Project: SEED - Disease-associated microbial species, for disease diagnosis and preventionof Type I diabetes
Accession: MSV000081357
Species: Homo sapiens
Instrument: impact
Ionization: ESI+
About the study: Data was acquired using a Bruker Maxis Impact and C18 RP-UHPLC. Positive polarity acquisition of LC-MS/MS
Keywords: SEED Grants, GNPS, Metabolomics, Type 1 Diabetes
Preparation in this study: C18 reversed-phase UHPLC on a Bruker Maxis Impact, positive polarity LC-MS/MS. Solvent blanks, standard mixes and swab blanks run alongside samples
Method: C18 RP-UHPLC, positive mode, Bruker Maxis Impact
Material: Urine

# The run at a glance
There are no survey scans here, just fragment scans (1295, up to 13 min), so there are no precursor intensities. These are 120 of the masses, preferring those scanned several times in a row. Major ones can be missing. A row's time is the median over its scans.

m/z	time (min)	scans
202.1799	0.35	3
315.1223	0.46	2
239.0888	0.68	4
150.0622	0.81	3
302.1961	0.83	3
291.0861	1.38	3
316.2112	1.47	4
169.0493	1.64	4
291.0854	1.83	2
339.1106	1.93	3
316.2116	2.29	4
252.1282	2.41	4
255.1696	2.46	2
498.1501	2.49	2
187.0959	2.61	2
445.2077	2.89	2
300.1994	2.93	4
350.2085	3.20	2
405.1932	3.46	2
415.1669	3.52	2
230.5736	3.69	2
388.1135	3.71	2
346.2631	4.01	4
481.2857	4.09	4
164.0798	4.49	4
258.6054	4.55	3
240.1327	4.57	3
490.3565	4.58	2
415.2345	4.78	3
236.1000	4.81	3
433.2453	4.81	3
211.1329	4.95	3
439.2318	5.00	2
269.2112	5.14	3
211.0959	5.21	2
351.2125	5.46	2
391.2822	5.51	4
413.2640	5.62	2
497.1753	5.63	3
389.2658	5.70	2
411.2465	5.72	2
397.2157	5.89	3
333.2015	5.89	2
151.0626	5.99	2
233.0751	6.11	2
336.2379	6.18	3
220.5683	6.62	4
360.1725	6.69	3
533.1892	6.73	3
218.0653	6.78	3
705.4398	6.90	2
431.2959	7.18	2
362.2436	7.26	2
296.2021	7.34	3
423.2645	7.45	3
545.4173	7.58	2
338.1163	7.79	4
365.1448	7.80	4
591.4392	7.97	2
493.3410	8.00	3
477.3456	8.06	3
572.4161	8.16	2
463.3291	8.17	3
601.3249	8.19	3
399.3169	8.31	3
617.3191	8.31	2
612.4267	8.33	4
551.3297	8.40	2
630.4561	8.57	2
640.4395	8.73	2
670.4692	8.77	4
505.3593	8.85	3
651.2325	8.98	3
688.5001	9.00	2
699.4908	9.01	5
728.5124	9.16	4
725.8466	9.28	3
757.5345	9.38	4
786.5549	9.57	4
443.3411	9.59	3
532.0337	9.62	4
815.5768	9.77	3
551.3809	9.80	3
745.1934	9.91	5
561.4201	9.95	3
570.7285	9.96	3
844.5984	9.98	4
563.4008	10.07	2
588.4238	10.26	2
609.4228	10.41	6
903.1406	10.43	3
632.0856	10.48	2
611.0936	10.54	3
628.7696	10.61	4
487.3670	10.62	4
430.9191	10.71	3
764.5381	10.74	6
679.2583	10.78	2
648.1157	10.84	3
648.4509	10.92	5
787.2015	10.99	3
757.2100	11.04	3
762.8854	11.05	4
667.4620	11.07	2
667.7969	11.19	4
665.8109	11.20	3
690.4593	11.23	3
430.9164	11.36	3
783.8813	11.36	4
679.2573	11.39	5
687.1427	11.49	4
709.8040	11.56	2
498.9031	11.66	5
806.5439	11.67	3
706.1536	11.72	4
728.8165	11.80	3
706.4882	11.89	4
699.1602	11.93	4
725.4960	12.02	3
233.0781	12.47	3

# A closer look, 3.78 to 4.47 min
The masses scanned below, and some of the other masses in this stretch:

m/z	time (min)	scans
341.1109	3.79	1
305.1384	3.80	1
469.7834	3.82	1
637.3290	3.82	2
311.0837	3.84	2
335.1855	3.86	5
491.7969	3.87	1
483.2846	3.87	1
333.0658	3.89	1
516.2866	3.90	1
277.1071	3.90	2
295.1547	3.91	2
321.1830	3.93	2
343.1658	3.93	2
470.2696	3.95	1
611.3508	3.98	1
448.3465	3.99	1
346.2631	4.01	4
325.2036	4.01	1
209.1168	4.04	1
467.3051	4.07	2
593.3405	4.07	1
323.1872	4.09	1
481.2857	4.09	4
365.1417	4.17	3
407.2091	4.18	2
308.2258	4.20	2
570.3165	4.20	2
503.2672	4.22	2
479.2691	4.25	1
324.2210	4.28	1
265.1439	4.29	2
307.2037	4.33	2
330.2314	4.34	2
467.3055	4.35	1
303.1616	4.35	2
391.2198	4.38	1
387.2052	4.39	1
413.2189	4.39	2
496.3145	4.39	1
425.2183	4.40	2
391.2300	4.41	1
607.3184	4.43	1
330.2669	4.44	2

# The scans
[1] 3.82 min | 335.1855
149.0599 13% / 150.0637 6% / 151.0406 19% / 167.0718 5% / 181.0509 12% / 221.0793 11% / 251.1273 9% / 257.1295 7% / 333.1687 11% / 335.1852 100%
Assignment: Tentative composition C19H27O5+.
Assigned peaks:
149.0599 = C9H9O2+ (loss of C10H18O3)
151.0406 = C8H7O3+ (loss of C11H20O2)
167.0718 = C9H11O3+ (loss of C10H16O2)
181.0509 = C9H9O4+ (loss of C10H18O)
221.0793 = C12H13O4+ (loss of C7H14O)
251.1273 = C14H19O4+ (loss of C5H8O)
335.1852 = C19H27O5+ precursor

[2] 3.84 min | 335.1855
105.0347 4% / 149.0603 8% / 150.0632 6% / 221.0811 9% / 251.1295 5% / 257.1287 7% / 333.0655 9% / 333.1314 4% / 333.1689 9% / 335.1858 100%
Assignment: Tentative composition C17H28NaO5+. Another ion of the same compound would help confirm this.

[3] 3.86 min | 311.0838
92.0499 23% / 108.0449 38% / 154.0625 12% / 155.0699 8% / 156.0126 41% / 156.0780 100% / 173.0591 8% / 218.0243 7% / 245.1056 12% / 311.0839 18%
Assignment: [M+H]+ of C12H14N4O4S; a weak lead is Sulfadimethoxine, COc1cc(NS(=O)(=O)c2ccc(N)cc2)nc(OC)n1 or something close to it. Another ion of the same compound would help confirm this.
Assigned peaks:
92.0499 = C6H6N+
108.0449 = C6H6NO+
155.0699 = C8H11O3+ (loss of C4H4N4OS)
156.0126 = C6H6NO2S+ (loss of C6H9N3O2)
156.0780 = C6H10N3O2+ (loss of C6H5NO2S)
218.0243 = C6H8N3O4S+ (loss of C6H7N)
245.1056 = C12H13N4O2+ (loss of H2O2S)
311.0839 = C12H15N4O4S+ precursor

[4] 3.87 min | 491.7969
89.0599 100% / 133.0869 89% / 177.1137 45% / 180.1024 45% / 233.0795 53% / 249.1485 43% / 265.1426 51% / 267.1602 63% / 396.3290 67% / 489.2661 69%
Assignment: Low-mass fragments fit 89.0599 C4H9O2+. Formula: undetermined. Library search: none.

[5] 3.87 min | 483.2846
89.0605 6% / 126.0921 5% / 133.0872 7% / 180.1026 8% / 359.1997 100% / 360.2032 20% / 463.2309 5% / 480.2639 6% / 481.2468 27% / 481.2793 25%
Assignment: Low-mass fragments fit 89.0605 C4H9O2+. Formula candidates: C28H39N2O5+, score 0.24. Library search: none.

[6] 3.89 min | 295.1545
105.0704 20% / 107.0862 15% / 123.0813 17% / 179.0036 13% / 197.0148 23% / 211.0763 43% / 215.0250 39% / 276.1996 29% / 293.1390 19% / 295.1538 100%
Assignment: Low-mass fragments fit 107.0862 C8H11+. Formula: undetermined. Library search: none.

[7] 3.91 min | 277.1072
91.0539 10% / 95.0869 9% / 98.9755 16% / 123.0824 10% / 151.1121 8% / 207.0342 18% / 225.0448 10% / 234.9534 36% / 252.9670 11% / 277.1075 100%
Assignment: Reads as inorganic or metal-containing ion. A better scan would help confirm this.

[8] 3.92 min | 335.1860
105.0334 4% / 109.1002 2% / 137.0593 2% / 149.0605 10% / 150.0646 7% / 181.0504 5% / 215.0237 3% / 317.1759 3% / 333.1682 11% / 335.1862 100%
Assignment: Tentative composition C19H27O5+.

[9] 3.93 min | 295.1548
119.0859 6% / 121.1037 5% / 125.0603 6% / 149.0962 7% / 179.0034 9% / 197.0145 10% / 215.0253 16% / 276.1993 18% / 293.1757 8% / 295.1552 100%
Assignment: Precursor loses C6H10O4 to 149.0962. Formula: undetermined. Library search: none.

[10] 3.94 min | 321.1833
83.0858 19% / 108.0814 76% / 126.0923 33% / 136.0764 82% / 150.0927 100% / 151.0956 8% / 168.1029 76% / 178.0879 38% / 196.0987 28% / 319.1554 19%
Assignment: Ion C17H25N2O4+, likely [M+H]+ of C17H24N2O4; structure open. A better scan would help confirm this.
Assigned peaks:
83.0858 = C6H11+
108.0814 = C7H10N+
126.0923 = C7H12NO+ (loss of C10H13NO3)
136.0764 = C8H10NO+ (loss of C9H15NO3)
150.0927 = C9H12NO+ (loss of C8H13NO3)
168.1029 = C9H14NO2+ (loss of C8H11NO2)
178.0879 = C10H12NO2+ (loss of C7H13NO2)
196.0987 = C10H14NO3+ (loss of C7H11NO)

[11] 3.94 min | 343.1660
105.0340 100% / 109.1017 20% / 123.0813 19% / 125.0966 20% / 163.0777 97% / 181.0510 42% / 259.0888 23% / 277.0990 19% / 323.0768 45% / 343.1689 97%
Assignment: Appears at about the same time as scan 10, and the two masses fit one molecule, C17H24N2O4, as [M+H]+ there and [M+Na]+ here. From this scan alone: Ion C19H23N2O4+, likely [M+H]+ of C19H22N2O4; structure open. A better scan would help confirm this.
Assigned peaks:
105.0340 = C7H5O+
109.1017 = C8H13+
123.0813 = C8H11O+
125.0966 = C8H13O+
181.0510 = C9H9O4+ (loss of C10H14N2)
259.0888 = C17H11N2O+
277.0990 = C17H13N2O2+
343.1689 = C19H23N2O4+ precursor

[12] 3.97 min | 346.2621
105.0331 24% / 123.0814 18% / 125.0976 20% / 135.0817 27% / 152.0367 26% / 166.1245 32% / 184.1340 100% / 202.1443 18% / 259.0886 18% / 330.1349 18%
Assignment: Tentative composition C18H36NO5+. A better scan would help confirm this.
Assigned peaks:
105.0331 = C7H5O+
123.0814 = C8H11O+
125.0976 = C8H13O+
135.0817 = C9H11O+
166.1245 = C10H16NO+
184.1340 = C10H18NO2+ (loss of C8H18O3)
202.1443 = C10H20NO3+ (loss of C8H16O2)

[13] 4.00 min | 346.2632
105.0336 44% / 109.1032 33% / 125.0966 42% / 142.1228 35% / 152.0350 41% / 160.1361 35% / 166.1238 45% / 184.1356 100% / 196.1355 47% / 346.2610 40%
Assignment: Low-mass fragments fit 109.1032 C8H13+. Formula: undetermined. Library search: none.

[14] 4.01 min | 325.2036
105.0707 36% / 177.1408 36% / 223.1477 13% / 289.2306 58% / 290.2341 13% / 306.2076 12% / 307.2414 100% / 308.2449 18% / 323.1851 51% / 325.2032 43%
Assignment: Formula: undetermined. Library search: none.

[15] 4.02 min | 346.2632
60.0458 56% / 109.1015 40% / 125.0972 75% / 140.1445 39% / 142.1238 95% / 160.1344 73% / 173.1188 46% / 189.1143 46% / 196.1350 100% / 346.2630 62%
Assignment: Tentative composition C18H36NO5+. A better scan would help confirm this.
Assigned peaks:
60.0458 = C2H6NO+
109.1015 = C8H13+
125.0972 = C8H13O+
140.1445 = C9H18N+
142.1238 = C8H16NO+
160.1344 = C8H18NO2+ (loss of C10H18O3)
173.1188 = C9H17O3+ (loss of C9H19NO2)
189.1143 = C9H17O4+ (loss of C9H19NO)
346.2630 = C18H36NO5+ precursor

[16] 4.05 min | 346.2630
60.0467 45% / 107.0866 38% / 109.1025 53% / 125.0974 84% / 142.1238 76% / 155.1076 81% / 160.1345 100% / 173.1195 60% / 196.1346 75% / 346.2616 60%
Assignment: Low-mass fragments fit 109.1025 C8H13+, 107.0866 C8H11+. Formula candidates: C18H36NO5+, score 0.39. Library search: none.

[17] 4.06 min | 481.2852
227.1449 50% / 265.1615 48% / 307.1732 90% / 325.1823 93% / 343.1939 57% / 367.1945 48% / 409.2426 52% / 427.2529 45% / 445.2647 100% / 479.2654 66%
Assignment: Tentative composition C26H41O8+. A better scan would help confirm this.
Assigned peaks:
227.1449 = C16H19O+
307.1732 = C14H27O7+ (loss of C12H14O)
325.1823 = C14H29O8+ (loss of C12H12)
367.1945 = C23H27O4+
409.2426 = C26H33O4+
427.2529 = C26H35O5+ (loss of 3 H2O)

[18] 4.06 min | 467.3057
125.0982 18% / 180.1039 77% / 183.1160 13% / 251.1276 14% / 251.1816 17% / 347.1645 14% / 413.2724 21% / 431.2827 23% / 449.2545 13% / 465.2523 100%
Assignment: Precursor loses 2 H2O to 431.2827, 3 H2O to 413.2724. Formula: undetermined. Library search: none.

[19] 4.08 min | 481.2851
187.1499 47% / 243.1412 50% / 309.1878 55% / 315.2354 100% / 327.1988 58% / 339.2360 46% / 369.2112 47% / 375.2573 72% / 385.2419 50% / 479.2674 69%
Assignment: Tentative composition C26H41O8+. A better scan would help confirm this.
Assigned peaks:
187.1499 = C14H19+
309.1878 = C14H29O7+ (loss of C12H12O)
315.2354 = C21H31O2+ (loss of C5H10O6)
327.1988 = C14H31O8+ (loss of C12H10)
375.2573 = C23H35O4+ (loss of C3H6O4)
385.2419 = C24H33O4+

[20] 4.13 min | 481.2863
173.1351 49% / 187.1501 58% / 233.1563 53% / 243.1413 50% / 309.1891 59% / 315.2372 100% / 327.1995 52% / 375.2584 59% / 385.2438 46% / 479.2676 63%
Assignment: Tentative composition C26H41O8+. A better scan would help confirm this.
Assigned peaks:
187.1501 = C14H19+
233.1563 = C15H21O2+
309.1891 = C14H29O7+ (loss of C12H12O)
327.1995 = C14H31O8+ (loss of C12H10)

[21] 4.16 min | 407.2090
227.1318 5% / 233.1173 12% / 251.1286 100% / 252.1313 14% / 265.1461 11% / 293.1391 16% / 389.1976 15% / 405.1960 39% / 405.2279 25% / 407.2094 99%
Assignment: Tentative composition C20H32NaO7+. A better scan would help confirm this.
Assigned peaks:
265.1461 = C15H21O4+ (loss of C5H11NaO3)
389.1976 = C20H30NaO6+ (loss of H2O)

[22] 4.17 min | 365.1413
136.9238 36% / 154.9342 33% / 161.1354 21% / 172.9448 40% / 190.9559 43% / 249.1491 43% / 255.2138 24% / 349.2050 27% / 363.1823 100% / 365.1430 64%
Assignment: Formula: undetermined. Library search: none.

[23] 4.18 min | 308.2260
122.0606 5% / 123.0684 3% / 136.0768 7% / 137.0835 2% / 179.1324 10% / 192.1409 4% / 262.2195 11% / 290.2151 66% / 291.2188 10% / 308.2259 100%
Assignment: Ion C18H30NO3+, likely [M+H]+ of C18H29NO3; structure open. Class: Pyridines and derivatives.
Assigned peaks:
122.0606 = C7H8NO+ (loss of C11H22O2)
136.0768 = C8H10NO+ (loss of C10H20O2)
262.2195 = C17H28NO+ (loss of CH2O2)
290.2151 = C18H28NO2+ (loss of H2O)
308.2259 = C18H30NO3+ precursor

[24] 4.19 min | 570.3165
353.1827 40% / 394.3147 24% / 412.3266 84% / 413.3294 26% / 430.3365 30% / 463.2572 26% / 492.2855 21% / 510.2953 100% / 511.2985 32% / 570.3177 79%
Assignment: Precursor loses C2H4O2 to 510.2953. Formula: undetermined. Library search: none.

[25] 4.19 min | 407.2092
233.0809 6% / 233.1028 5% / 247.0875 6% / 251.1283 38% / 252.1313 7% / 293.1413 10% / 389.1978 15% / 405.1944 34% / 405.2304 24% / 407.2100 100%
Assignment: Precursor loses H2O to 389.1978. Formula: undetermined. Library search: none.

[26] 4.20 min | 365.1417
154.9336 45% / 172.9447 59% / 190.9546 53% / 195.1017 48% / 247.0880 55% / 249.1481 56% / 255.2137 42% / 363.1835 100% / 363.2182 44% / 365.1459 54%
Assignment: Formula: undetermined. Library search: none.

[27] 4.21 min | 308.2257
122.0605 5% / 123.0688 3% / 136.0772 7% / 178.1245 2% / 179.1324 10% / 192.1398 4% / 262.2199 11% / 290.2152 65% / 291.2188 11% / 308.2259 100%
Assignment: Ion C18H30NO3+, likely [M+H]+ of C18H29NO3; structure open. Class: Pyridines and derivatives.
Assigned peaks:
122.0605 = C7H8NO+ (loss of C11H22O2)
136.0772 = C8H10NO+ (loss of C10H20O2)
192.1398 = C12H18NO+ (loss of C6H12O2)
262.2199 = C17H28NO+ (loss of CH2O2)
290.2152 = C18H28NO2+ (loss of H2O)
308.2259 = C18H30NO3+ precursor

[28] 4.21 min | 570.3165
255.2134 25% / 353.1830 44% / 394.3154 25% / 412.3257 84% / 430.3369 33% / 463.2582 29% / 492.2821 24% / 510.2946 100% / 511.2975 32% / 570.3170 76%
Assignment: Ion C29H48NO8S+, likely [M+H]+ of C29H47NO8S; structure open. Class: Steroids and steroid derivatives.
Assigned peaks:
492.2821 = C27H42NO5S+ (loss of C2H6O3)
510.2946 = C27H44NO6S+ (loss of C2H4O2)
570.3170 = C29H48NO8S+ precursor

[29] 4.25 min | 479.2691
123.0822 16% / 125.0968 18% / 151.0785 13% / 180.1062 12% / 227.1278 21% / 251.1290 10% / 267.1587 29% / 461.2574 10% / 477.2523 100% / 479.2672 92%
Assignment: Precursor loses H2O to 461.2574. Low-mass fragments fit 123.0822 C8H11O+. Formula candidates: C24H39N4O4S+, score 0.09. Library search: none.

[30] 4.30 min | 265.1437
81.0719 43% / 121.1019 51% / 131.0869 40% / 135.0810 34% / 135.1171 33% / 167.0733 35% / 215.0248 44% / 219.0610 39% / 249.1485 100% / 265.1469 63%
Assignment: Composition C15H21O4+; not identified further. Some main peaks are unassigned, so the spectrum may be mixed.

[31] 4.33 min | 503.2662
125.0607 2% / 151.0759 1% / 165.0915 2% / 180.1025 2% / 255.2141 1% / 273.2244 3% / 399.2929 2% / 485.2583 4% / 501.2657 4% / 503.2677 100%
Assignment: Precursor loses H2O to 485.2583. Formula: undetermined. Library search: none.

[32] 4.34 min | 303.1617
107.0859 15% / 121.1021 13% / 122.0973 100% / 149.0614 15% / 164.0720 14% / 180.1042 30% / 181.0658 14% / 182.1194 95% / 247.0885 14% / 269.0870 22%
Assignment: Low-mass fragments fit 122.0973 C8H12N+, 121.1021 C9H13+. Formula: undetermined. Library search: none.

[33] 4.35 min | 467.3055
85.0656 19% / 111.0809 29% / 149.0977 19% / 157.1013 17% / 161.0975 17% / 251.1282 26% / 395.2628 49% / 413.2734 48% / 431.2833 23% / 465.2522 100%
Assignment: Tentative composition C26H43O7+. A better scan would help confirm this.
Assigned peaks:
85.0656 = C5H9O+
111.0809 = C7H11O+
149.0977 = C10H13O+
157.1013 = C12H13+
161.0975 = C11H13O+
251.1282 = C14H19O4+
395.2628 = C26H35O3+
413.2734 = C26H37O4+ (loss of 3 H2O)
431.2833 = C26H39O5+ (loss of 2 H2O)

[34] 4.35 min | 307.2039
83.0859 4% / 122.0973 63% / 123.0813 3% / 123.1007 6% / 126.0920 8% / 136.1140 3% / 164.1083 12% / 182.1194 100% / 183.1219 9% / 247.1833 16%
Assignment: Tentative composition C17H27N2O3+.
Assigned peaks:
122.0973 = C8H12N+ (loss of C9H15NO3)
126.0920 = C7H12NO+ (loss of C10H15NO2)
164.1083 = C10H14NO+ (loss of C7H13NO2)
182.1194 = C10H16NO2+ (loss of C7H11NO)
247.1833 = C15H23N2O+ (loss of C2H4O2)

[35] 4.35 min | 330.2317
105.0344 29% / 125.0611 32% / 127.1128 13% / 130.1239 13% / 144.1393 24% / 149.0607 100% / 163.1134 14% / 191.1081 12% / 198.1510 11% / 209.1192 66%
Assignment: Tentative composition C17H32NO5+. A better scan would help confirm this.
Assigned peaks:
105.0344 = C7H5O+
125.0611 = C7H9O2+
127.1128 = C8H15O+
149.0607 = C9H9O2+
163.1134 = C11H15O+
198.1510 = C11H20NO2+ (loss of C6H12O3)

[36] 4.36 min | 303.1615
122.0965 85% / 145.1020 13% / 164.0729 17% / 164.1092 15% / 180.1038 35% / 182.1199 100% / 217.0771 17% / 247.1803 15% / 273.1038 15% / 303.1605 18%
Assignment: Formula: undetermined. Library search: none.

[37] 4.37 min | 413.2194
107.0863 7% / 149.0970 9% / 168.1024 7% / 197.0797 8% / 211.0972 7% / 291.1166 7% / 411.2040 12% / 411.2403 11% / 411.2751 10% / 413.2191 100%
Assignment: Tentative composition C19H34NaO8+. Another ion of the same compound would help confirm this.
Assigned peaks:
107.0863 = C8H11+
149.0970 = C10H13O+
211.0972 = C11H15O4+
413.2191 = C19H34NaO8+ precursor

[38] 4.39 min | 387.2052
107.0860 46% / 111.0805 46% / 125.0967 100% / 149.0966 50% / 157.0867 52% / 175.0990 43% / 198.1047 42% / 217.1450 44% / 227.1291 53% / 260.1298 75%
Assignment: Formula: undetermined. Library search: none.

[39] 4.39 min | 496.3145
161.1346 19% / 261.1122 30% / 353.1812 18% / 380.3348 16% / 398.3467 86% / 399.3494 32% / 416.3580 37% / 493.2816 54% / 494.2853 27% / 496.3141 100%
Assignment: Tentative composition C27H46NO5S+. A better scan would help confirm this.
Structure candidates for C27H45NO5S [M+H]+, most likely first:
CC1CCC2(NC1)OC1CC3C4CCC5CC(OS(=O)(=O)O)CCC5(C)C4CCC3(C)C1C2C (in silico) 0.10
not listed 0.90
Assigned peaks:
161.1346 = C9H21S+
261.1122 = C15H17O4+
353.1812 = C19H29O4S+ (loss of C8H17NO)
380.3348 = C24H46NS+ (loss of C3O5)
398.3467 = C27H44NO+ (loss of H2O4S)
496.3141 = C27H46NO5S+ precursor

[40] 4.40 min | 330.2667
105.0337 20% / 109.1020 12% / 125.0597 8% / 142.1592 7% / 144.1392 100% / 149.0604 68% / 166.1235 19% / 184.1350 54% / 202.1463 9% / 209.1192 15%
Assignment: Tentative composition C18H36NO4+.
Assigned peaks:
105.0337 = C7H5O+
109.1020 = C8H13+
125.0597 = C7H9O2+
142.1592 = C9H20N+ (loss of C9H16O4)
144.1392 = C8H18NO+ (loss of C10H18O3)
149.0604 = C9H9O2+
166.1235 = C10H16NO+
184.1350 = C10H18NO2+ (loss of C8H18O2)
202.1463 = C10H20NO3+ (loss of C8H16O)

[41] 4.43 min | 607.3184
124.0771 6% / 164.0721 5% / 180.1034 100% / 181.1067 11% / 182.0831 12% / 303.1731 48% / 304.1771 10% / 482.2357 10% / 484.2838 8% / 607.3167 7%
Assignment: Ion C33H43N4O7+, likely [M+H]+ of C33H42N4O7; structure open. Class: Tetrapyrroles and derivatives.
Assigned peaks:
124.0771 = C7H10NO+
164.0721 = C9H10NO2+
180.1034 = C10H14NO2+
182.0831 = C9H12NO3+
482.2357 = C31H32NO4+
607.3167 = C33H43N4O7+ precursor

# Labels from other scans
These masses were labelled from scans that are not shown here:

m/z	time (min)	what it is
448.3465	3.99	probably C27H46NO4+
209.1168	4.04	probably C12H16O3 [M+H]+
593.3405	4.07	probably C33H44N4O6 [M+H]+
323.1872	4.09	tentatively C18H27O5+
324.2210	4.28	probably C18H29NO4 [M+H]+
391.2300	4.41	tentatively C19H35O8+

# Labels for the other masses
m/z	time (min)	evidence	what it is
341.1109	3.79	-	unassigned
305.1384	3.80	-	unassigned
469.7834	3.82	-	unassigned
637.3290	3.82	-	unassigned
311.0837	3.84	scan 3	tentatively Sulfadimethoxine or an isomer, C12H14N4O4S [M+H]+, often an added standard
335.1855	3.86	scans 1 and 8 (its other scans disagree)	tentatively C19H27O5+
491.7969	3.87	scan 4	unassigned
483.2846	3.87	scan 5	unassigned
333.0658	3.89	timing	probably [M+Na]+ of the molecule that gives 311.0837 (tentatively Sulfadimethoxine or an isomer), often an added standard
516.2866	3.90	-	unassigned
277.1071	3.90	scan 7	probably an inorganic or metal-containing ion
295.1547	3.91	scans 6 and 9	unassigned
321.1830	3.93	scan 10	probably C17H24N2O4 [M+H]+
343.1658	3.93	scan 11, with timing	probably C19H22N2O4 [M+H]+, though it may just be [M+Na]+ of the molecule that gives 321.1830 (C17H24N2O4)
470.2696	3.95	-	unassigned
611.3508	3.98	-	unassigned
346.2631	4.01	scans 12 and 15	tentatively C18H36NO5+
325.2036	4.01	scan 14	unassigned
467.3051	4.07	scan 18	unassigned
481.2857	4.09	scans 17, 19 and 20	tentatively C26H41O8+
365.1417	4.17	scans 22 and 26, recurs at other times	unassigned (perhaps background, or a peak's tail)
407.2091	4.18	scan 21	tentatively C20H32NaO7+
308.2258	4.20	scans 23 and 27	probably C18H29NO3 [M+H]+
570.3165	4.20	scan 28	probably C29H47NO8S [M+H]+
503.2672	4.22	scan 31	unassigned
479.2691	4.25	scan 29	unassigned
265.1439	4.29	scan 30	probably C15H21O4+ (the spectrum may be mixed)
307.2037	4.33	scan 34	tentatively C17H27N2O3+
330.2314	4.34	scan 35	tentatively C17H32NO5+
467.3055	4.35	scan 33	tentatively C26H43O7+
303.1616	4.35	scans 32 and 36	unassigned
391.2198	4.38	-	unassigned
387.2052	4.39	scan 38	unassigned
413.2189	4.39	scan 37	tentatively C19H34NaO8+
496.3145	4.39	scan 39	tentatively C27H46NO5S+
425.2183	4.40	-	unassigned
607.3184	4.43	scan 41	probably C33H42N4O7 [M+H]+
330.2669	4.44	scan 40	tentatively C18H36NO4+

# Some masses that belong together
- At 3.84 min, 2 masses probably come from one molecule, tentatively Sulfadimethoxine or an isomer (C12H14N4O4S), often an added standard: 311.0837 [M+H]+ and 333.0658 [M+Na]+.